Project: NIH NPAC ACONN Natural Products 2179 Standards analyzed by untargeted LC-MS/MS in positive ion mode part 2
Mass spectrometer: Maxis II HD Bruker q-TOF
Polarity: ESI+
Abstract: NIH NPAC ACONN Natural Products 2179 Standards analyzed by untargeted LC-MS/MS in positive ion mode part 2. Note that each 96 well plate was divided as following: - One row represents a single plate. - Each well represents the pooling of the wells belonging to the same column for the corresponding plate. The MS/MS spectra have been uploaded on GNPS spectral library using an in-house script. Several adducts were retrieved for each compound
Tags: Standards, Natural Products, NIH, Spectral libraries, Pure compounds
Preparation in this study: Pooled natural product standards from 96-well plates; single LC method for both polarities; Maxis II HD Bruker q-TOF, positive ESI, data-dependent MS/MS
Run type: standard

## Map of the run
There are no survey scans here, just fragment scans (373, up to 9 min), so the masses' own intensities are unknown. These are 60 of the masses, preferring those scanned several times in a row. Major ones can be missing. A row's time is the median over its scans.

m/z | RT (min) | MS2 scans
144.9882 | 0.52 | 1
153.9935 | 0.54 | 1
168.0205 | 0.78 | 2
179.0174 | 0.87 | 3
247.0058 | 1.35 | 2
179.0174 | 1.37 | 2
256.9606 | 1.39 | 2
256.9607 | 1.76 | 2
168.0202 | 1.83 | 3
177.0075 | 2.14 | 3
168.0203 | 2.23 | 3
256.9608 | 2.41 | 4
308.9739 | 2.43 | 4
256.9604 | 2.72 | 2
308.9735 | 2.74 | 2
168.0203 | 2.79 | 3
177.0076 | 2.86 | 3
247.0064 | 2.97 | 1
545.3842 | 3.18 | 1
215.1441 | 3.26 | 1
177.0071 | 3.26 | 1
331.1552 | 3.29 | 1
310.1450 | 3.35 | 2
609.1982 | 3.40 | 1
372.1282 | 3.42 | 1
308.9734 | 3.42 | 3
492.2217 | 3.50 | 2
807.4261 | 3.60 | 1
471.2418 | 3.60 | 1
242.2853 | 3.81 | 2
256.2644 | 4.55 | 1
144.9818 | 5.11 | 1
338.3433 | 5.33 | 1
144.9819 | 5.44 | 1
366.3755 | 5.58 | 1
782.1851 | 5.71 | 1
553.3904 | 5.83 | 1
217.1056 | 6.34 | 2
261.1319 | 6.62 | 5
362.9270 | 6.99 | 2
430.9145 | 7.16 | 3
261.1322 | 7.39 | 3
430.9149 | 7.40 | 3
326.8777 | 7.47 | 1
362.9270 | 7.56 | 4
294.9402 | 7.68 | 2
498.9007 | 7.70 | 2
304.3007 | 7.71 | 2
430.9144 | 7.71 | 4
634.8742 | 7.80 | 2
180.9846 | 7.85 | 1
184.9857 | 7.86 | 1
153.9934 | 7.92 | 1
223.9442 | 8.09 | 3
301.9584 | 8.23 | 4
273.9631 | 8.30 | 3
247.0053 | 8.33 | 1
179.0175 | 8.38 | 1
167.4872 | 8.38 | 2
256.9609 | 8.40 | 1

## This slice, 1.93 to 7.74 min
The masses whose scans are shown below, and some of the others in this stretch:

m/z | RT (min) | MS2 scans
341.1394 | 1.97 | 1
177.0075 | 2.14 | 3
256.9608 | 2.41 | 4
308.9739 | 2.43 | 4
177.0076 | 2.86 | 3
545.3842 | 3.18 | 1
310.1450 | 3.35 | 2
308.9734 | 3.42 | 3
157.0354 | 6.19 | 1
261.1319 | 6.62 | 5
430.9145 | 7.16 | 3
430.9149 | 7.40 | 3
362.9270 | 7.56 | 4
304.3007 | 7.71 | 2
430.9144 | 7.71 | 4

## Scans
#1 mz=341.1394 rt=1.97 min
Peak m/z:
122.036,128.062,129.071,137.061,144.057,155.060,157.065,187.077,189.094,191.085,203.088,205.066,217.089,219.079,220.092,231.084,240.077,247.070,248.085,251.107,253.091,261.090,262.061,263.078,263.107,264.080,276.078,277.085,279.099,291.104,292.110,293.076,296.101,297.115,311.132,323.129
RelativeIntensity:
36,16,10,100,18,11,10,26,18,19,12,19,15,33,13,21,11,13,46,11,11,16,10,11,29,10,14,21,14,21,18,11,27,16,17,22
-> Ion formula C20H21O5+; adduct and structure open.

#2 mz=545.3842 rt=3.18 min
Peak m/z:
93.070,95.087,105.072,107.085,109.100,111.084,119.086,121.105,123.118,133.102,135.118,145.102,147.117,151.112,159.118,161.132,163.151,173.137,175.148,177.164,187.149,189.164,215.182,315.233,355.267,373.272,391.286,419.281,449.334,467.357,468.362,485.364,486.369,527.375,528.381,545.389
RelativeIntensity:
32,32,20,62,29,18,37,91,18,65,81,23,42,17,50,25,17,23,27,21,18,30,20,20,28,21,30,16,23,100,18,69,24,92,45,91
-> Ion formula C33H53O6+; adduct and structure open.

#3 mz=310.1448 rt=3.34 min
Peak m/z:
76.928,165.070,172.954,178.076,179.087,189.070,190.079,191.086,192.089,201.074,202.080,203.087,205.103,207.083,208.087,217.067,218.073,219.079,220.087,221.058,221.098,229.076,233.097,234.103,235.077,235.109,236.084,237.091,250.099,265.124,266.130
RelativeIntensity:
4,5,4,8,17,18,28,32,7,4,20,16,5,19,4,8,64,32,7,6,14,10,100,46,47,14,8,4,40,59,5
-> Ion formula C19H20NO3+; adduct and structure open.

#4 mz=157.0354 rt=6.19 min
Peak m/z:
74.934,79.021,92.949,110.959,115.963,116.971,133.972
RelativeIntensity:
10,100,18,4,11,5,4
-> Ion formula C4H13O2S2+; adduct and structure open.

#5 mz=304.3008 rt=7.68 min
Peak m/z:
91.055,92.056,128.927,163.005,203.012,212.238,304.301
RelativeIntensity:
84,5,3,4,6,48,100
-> [M]+ of C21H38N: Benzododecinium, CCCCCCCCCCCC[N+](C)(C)Cc1ccccc1, or an isomer much like it. Likely class: Benzene and substituted derivatives.
Candidates for C21H38N [M]+, with the chance of each: 0.48 Benzododecinium, CCCCCCCCCCCC[N+](C)(C)Cc1ccccc1; 0.52 none of these

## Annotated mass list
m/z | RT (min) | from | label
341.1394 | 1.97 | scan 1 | C20H21O5+
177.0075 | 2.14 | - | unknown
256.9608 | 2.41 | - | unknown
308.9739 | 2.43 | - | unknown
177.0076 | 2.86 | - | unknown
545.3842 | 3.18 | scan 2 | C33H53O6+
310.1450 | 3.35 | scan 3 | C19H20NO3+
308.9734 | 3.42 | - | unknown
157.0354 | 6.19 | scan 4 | C4H13O2S2+
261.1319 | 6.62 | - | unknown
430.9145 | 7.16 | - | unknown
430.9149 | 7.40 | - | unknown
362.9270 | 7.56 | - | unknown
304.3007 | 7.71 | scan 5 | Benzododecinium or an isomer, C21H38N [M]+, usually a lab contaminant
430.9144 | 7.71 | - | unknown